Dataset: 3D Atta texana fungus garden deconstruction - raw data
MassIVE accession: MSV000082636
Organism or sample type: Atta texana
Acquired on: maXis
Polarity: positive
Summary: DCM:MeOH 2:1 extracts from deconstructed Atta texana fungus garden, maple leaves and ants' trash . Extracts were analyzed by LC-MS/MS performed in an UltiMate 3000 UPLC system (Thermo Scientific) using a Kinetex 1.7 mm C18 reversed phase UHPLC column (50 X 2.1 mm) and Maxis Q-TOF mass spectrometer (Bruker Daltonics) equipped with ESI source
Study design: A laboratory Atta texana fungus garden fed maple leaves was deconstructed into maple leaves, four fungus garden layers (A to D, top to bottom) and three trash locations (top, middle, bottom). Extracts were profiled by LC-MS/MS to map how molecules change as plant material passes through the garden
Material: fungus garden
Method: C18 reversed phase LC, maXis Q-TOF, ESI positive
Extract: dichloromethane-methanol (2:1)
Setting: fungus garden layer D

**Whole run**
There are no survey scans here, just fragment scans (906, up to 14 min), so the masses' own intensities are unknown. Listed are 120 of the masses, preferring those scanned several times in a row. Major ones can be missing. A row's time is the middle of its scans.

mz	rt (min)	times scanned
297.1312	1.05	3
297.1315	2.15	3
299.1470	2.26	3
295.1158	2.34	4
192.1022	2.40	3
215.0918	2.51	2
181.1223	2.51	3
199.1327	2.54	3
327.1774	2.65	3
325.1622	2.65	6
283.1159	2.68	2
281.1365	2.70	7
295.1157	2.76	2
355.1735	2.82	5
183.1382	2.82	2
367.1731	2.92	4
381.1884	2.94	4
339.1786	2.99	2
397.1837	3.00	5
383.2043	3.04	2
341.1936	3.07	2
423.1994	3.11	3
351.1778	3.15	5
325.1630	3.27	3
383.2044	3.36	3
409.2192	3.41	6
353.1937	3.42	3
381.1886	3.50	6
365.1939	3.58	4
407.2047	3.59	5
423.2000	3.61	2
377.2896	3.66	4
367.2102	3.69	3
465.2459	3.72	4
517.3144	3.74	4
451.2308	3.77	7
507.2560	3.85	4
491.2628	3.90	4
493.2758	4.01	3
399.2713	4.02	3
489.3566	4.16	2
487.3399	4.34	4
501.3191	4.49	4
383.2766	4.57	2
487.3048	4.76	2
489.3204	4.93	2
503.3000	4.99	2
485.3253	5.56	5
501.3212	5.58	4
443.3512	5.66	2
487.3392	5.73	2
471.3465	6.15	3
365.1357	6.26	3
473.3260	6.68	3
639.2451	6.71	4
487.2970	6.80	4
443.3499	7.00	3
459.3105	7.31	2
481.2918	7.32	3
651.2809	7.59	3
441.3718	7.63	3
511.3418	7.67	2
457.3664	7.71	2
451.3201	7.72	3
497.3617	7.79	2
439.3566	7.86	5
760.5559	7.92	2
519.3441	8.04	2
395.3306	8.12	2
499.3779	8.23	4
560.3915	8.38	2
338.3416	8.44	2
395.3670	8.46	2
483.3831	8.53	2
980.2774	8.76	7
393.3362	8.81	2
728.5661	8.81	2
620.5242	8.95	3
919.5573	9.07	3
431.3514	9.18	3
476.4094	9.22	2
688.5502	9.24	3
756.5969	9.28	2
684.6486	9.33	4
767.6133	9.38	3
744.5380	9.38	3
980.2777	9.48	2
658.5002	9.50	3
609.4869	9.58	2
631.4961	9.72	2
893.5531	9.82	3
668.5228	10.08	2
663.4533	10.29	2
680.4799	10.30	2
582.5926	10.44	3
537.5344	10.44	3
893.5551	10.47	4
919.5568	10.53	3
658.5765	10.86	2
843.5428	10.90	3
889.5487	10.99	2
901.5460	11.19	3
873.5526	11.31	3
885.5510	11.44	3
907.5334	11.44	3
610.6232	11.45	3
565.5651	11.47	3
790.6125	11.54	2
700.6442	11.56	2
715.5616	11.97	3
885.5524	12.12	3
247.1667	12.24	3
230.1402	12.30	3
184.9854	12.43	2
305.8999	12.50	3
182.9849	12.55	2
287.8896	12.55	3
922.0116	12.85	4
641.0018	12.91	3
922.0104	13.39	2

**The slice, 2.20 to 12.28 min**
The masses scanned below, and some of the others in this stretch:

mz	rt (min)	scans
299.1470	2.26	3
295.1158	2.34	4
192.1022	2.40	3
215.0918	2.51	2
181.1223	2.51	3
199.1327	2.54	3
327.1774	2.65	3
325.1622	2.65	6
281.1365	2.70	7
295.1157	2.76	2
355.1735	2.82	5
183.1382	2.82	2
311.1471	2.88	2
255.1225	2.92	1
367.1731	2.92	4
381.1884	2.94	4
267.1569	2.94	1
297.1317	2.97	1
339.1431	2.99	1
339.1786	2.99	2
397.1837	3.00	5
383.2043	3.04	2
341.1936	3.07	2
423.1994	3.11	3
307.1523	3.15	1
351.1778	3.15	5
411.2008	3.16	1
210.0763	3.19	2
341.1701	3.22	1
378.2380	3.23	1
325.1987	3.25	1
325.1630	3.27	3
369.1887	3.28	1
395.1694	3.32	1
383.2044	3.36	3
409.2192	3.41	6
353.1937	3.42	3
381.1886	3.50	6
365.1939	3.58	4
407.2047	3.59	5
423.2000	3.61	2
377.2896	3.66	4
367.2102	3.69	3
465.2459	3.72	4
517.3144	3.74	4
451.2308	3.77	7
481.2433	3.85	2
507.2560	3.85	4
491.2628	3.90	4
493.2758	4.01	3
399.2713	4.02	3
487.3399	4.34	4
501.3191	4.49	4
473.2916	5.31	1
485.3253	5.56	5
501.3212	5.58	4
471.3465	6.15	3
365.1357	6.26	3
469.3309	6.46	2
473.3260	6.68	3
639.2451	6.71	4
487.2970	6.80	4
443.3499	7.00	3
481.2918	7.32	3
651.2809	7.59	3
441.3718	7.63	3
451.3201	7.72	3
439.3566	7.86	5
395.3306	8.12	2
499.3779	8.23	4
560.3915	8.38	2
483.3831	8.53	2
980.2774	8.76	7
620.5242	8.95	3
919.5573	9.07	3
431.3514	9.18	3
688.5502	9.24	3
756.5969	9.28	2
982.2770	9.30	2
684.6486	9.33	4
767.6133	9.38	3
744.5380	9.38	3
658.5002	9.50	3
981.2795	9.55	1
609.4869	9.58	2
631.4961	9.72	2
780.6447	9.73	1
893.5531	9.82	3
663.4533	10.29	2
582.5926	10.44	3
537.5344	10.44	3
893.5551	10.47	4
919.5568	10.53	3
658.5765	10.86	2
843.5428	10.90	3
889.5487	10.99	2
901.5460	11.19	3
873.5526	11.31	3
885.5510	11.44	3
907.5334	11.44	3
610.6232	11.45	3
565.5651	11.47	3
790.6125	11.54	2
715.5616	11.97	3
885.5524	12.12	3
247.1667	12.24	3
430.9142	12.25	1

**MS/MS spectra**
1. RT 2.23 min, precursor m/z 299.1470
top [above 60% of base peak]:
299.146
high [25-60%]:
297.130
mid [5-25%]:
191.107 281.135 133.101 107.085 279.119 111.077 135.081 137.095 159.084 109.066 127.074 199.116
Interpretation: Best ion formula, uncertain: C13H24NaO6+. A better scan would help confirm this.

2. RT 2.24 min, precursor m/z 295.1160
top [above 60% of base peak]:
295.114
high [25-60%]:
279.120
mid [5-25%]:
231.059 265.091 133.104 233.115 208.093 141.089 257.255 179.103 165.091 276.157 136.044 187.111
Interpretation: Formula: undetermined. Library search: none.

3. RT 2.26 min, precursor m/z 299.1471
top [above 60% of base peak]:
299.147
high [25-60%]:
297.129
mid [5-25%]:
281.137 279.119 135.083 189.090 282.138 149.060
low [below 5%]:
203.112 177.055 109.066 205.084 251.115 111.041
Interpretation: Best ion formula, uncertain: C13H24NaO6+. A better scan would help confirm this.

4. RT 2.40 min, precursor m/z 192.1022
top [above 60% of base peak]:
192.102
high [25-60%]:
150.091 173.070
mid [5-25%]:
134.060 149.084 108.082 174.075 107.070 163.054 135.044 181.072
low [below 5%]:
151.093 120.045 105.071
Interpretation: Best ion formula, uncertain: C11H14NO2+. A better scan would help confirm this.
Fragment ions:
- 192.102 C11H14NO2+ (precursor)
- 150.091 C9H12NO+
- 149.084 C9H11NO+•
- 135.044 C8H7O2+
- 134.060 C8H8NO+
- 120.045 C7H6NO+

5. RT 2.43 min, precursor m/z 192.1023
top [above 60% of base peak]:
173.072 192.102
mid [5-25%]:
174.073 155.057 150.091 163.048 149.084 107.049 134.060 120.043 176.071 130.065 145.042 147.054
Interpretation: Best ion formula, uncertain: C11H14NO2+. Some main peaks are unassigned, so the spectrum may be mixed.

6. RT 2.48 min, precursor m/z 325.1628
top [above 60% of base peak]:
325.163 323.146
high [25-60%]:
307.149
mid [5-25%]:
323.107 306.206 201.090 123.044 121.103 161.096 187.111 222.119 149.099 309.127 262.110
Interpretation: Best ion formula, uncertain: C15H26NaO6+. A better scan would help confirm this.

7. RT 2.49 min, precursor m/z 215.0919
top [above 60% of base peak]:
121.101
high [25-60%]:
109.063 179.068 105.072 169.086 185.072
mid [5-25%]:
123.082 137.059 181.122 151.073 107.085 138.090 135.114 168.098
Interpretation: Best ion formula, uncertain: C10H15O5+. A better scan would help confirm this.

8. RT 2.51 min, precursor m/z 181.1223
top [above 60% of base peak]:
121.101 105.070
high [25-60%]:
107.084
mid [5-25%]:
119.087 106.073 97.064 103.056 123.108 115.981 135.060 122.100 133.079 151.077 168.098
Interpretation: The ion is C11H17O2+. A better scan would help confirm this.
Fragment ions:
- 121.101 C9H13+
- 105.070 C8H9+
- 97.064 C6H9O+

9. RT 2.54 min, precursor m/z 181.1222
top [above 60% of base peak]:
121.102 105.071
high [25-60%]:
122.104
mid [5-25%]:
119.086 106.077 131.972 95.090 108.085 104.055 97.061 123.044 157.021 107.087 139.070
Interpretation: The ion is C11H17O2+. A better scan would help confirm this.

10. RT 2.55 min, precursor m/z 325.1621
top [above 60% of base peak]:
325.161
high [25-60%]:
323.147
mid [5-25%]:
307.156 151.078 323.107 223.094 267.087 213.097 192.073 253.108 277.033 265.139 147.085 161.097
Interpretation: Best ion formula, uncertain: C15H26NaO6+. A better scan would help confirm this.

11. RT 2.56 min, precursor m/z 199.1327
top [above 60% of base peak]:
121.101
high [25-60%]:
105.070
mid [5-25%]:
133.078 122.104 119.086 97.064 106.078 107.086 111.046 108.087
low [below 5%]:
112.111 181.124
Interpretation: The ion is C11H19O3+. A better scan would help confirm this.
Fragment ions:
- 121.101 C9H13+
- 119.086 C9H11+
- 107.086 C8H11+
- 105.070 C8H9+
- 97.064 C6H9O+

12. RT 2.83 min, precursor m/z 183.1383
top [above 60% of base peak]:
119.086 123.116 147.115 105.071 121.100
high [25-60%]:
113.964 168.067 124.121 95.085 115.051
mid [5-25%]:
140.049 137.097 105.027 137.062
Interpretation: The ion is C11H19O2+. A better scan would help confirm this.

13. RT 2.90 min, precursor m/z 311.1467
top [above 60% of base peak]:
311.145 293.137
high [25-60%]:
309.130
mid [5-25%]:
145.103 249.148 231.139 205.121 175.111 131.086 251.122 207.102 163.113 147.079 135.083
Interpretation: Precursor loses H2O to 293.137. Low-mass fragments fit 131.086 C10H11+. Formula: undetermined. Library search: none.

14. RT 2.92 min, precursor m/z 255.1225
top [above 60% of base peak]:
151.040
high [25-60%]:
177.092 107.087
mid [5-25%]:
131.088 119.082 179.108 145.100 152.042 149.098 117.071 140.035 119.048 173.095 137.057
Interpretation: Best ion formula, uncertain: C13H19O5+.

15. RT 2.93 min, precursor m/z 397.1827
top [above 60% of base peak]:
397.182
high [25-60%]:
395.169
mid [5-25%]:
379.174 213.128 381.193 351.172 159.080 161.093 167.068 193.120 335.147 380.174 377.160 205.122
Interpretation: Best ion formula, uncertain: C18H30NaO8+.

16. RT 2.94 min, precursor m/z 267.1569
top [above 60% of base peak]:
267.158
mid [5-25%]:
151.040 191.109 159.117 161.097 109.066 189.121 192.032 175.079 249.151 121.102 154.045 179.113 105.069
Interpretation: Formula: undetermined. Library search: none.

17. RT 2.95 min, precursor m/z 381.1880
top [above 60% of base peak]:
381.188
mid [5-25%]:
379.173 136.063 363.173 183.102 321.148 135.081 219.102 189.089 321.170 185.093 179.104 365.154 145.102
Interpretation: Best ion formula, uncertain: C18H30NaO7+.

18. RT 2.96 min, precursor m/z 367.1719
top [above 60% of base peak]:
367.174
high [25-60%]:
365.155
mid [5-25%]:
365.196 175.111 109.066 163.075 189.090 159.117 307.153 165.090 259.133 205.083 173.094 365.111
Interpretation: Best ion formula, uncertain: C17H28NaO7+.

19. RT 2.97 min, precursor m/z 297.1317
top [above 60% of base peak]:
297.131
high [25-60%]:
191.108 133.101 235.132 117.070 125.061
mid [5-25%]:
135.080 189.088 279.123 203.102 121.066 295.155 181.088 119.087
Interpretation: Best ion formula, uncertain: C13H22NaO6+. A better scan would help confirm this.

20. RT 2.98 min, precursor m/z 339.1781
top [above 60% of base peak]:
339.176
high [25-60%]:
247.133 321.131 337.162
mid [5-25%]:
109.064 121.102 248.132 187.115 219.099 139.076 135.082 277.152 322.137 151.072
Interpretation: Best ion formula, uncertain: C16H28NaO6+. A better scan would help confirm this.

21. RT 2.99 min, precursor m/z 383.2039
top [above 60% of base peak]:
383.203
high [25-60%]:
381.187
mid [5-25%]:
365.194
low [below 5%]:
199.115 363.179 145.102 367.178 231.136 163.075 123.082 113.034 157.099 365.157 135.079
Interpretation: Precursor loses H2O to 365.194. Low-mass fragments fit 145.102 C11H13+, 113.034 C4H5N2O2+. Ranked ion formulas (unconfirmed): C16H27N6O5+ 0.11. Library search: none.

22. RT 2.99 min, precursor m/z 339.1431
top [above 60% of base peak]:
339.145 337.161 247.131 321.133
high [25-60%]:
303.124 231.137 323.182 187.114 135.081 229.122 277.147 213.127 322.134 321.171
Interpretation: Best ion formula, uncertain: C17H23O7+.

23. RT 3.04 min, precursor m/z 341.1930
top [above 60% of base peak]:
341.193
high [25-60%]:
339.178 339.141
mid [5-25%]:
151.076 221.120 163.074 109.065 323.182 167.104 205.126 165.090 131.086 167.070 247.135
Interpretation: Precursor loses H2O to 323.182. Low-mass fragments fit 109.065 C7H9O+. Formula: undetermined. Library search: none.

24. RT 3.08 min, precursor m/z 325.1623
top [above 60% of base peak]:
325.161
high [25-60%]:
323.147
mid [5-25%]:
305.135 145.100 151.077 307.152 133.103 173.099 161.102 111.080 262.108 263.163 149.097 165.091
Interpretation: Best ion formula, uncertain: C15H26NaO6+. A better scan would help confirm this.

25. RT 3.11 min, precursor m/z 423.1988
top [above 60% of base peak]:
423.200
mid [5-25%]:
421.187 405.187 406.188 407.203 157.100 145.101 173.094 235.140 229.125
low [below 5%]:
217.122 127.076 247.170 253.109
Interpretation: Best ion formula, uncertain: C20H32NaO8+.

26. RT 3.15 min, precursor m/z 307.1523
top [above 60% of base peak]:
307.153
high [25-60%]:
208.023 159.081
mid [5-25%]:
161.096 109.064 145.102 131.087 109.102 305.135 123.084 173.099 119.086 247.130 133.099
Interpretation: Best ion formula, uncertain: C15H24NaO5+. A better scan would help confirm this.

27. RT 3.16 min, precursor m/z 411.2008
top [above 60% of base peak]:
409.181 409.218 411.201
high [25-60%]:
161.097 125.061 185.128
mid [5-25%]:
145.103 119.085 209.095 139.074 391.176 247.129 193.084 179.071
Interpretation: Best ion formula, uncertain: C21H31O8+.

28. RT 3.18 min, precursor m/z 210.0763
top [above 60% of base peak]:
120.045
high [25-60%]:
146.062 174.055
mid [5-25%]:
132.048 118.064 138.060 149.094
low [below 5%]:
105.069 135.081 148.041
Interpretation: C10H12NO4+; most likely C10H11NO4 as [M+H]+. No structure assigned. A better scan would help confirm this.
Ranked candidates for C10H11NO4 [M+H]+:
- 34% 2-[[(2S)-2-Hydroxy-1-oxopropyl]amino]benzoic acid, CC(O)C(=O)Nc1ccccc1C(=O)O
- 66% other
Fragment ions:
- 174.055 C10H8NO2+
- 135.081 C9H11O+
- 120.045 C7H6NO+
- 118.064 C8H8N+
- 105.069 C8H9+

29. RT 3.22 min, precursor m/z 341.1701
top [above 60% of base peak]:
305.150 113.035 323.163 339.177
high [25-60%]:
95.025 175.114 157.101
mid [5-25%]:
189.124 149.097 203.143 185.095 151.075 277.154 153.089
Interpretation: Best ion formula, uncertain: C16H25N2O6+. A better scan would help confirm this.

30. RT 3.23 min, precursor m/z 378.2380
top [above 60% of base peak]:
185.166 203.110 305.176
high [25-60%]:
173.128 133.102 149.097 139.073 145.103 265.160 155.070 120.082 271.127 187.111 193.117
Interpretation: Best ion formula, uncertain: C20H32N3O4+. A better scan would help confirm this.

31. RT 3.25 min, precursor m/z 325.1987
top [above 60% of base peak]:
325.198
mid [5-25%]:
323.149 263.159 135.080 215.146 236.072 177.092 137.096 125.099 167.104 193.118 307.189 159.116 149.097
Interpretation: Best ion formula, uncertain: C16H30NaO5+. A better scan would help confirm this.

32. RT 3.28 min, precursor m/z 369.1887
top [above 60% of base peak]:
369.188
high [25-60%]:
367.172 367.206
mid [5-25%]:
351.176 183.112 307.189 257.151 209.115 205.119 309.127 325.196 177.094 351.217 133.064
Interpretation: Formula: undetermined. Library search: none.

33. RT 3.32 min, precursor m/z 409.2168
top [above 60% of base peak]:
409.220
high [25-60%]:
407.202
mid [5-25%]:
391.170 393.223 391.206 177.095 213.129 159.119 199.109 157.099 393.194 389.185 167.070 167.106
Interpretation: Best ion formula, uncertain: C20H34NaO7+. A better scan would help confirm this.

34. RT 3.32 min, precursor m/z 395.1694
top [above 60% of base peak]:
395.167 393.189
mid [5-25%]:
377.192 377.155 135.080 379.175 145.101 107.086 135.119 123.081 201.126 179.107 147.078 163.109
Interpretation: Best ion formula, uncertain: C20H27O8+.

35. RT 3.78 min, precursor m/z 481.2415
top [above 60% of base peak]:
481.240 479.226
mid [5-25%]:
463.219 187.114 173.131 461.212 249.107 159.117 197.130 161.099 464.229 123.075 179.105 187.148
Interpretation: Low-mass fragments fit 159.117 C12H15+. Formula: undetermined. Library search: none.

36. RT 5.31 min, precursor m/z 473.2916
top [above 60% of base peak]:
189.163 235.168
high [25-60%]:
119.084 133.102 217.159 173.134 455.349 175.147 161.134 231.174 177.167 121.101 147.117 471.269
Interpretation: Best ion formula, uncertain: C28H41O6+. A better scan would help confirm this.

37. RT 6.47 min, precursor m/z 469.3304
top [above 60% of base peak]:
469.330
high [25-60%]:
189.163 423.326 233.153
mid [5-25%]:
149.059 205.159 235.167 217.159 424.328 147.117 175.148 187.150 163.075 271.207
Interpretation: The ion is C30H45O4+.
Fragment ions:
- 469.330 C30H45O4+ (precursor)
- 423.326 C29H43O2+
- 271.207 C19H27O+
- 233.153 C15H21O2+
- 217.159 C15H21O+
- 205.159 C14H21O+
- 189.163 C14H21+
- 175.148 C13H19+
- 163.075 C10H11O2+
- 149.059 C9H9O2+
- 147.117 C11H15+

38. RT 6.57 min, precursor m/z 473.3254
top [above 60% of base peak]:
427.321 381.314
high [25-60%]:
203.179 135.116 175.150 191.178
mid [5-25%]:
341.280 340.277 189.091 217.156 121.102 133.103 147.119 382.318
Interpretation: The ion is C29H45O5+.
Ranked candidates for C29H44O5 [M+H]+:
- 14% CC1CCC2(C(=O)O)CCC3(C)C(=CCC4C56COC(O)(OC5)C(C)(C)C6CCC43C)C2C1C
- 86% other
Fragment ions:
- 427.321 C28H43O3+
- 381.314 C27H41O+
- 340.277 C24H36O+•
- 203.179 C15H23+
- 191.178 C14H23+
- 189.091 C12H13O2+
- 135.116 C10H15+

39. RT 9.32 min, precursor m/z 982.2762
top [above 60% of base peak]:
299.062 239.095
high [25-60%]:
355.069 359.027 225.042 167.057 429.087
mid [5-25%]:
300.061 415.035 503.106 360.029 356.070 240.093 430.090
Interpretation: Likely siloxane background ion.

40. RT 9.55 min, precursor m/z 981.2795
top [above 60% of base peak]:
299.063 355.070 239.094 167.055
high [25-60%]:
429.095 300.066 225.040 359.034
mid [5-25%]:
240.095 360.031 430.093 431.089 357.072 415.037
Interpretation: Likely siloxane background ion.

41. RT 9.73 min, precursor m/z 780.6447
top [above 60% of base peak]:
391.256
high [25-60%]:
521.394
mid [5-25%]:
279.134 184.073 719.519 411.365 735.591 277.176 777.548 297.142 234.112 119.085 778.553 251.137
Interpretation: Low-mass fragments fit 119.085 C9H11+. Formula: undetermined. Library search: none.

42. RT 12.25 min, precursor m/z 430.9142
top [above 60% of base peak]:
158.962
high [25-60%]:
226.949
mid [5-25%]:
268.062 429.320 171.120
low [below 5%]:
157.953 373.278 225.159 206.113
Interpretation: Likely salt cluster ion.

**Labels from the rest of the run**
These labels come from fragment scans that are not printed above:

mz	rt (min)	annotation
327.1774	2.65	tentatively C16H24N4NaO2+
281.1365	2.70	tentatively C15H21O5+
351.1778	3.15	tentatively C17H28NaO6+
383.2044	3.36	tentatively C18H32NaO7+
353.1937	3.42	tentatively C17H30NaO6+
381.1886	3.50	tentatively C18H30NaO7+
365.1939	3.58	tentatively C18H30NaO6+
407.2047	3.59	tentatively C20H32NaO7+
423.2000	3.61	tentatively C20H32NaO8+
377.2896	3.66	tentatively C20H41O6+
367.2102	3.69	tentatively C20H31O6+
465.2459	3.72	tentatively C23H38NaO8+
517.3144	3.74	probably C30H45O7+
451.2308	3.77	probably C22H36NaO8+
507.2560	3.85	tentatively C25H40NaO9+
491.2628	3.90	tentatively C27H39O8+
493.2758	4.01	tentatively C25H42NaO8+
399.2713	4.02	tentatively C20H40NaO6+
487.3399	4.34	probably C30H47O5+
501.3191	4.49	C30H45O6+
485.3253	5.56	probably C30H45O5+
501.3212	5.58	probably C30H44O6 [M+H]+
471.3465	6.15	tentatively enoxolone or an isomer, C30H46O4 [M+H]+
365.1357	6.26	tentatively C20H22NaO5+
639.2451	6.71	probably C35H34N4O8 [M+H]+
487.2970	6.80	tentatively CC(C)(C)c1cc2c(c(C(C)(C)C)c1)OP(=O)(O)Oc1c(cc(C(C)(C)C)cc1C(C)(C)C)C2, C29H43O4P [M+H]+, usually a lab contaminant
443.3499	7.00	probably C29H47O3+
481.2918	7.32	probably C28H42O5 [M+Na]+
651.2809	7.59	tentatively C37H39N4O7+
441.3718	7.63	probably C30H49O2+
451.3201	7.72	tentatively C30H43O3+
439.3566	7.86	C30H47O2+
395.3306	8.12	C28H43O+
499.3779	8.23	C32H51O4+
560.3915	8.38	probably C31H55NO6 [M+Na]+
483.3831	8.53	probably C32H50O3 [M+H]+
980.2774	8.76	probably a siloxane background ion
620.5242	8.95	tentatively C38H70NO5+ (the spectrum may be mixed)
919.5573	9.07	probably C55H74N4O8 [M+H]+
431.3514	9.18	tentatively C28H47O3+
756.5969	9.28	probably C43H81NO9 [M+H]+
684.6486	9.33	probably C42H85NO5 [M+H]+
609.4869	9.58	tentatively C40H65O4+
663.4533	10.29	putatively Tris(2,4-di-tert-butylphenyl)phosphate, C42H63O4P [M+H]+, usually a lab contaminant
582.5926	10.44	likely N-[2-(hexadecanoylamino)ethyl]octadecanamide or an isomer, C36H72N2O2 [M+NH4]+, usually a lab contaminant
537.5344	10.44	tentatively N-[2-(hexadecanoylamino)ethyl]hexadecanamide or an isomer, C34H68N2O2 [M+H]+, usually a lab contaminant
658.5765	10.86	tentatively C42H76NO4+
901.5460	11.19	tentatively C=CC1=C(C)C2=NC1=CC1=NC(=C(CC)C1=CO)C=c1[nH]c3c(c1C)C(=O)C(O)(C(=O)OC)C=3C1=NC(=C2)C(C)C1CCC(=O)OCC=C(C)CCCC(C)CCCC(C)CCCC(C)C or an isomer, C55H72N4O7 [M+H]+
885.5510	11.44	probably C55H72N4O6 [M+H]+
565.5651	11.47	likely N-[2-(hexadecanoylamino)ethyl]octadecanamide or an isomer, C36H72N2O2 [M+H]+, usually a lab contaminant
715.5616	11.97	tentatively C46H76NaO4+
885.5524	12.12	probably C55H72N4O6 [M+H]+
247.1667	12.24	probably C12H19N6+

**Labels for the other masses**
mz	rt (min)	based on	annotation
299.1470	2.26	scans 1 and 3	tentatively C13H24NaO6+
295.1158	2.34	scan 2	not assigned
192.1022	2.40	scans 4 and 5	tentatively C11H14NO2+
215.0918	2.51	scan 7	tentatively C10H15O5+
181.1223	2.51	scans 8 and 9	probably C11H17O2+
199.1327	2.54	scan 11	probably C11H19O3+
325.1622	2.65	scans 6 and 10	tentatively C15H26NaO6+
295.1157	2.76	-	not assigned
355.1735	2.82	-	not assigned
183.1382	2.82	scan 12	probably C11H19O2+
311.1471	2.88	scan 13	not assigned
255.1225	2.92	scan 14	tentatively C13H19O5+
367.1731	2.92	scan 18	tentatively C17H28NaO7+
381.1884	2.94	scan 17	tentatively C18H30NaO7+
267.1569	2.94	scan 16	not assigned
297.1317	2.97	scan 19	tentatively C13H22NaO6+
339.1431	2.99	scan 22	tentatively C17H23O7+
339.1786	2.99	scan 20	tentatively C16H28NaO6+
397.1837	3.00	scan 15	tentatively C18H30NaO8+
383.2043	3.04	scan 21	not assigned
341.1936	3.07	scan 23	not assigned
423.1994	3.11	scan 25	tentatively C20H32NaO8+
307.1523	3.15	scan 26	tentatively C15H24NaO5+
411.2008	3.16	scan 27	tentatively C21H31O8+
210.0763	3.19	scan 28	probably C10H11NO4 [M+H]+
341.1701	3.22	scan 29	tentatively C16H25N2O6+
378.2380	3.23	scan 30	tentatively C20H32N3O4+
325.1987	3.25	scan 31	tentatively C16H30NaO5+
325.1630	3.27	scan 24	tentatively C15H26NaO6+
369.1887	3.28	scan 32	not assigned
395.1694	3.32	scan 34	tentatively C20H27O8+
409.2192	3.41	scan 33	tentatively C20H34NaO7+
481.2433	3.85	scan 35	not assigned
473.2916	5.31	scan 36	tentatively C28H41O6+
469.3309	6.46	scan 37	C30H45O4+
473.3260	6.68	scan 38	C29H45O5+
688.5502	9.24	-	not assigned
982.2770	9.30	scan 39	probably a siloxane background ion
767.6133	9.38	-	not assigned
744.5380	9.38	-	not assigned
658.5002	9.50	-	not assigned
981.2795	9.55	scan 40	probably a siloxane background ion
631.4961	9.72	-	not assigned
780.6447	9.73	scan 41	not assigned
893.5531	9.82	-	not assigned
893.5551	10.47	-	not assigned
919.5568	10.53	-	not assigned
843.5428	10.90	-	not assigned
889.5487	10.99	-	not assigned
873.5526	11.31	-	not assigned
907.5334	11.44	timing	probably [M+Na]+ of the molecule that gives 885.5510 (C55H72N4O6)
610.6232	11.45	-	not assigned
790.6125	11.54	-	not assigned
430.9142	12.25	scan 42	probably a salt cluster ion

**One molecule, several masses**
- At 11.44 min, 2 masses probably come from one molecule, C55H72N4O6: 885.5510 [M+H]+ and 907.5334 [M+Na]+.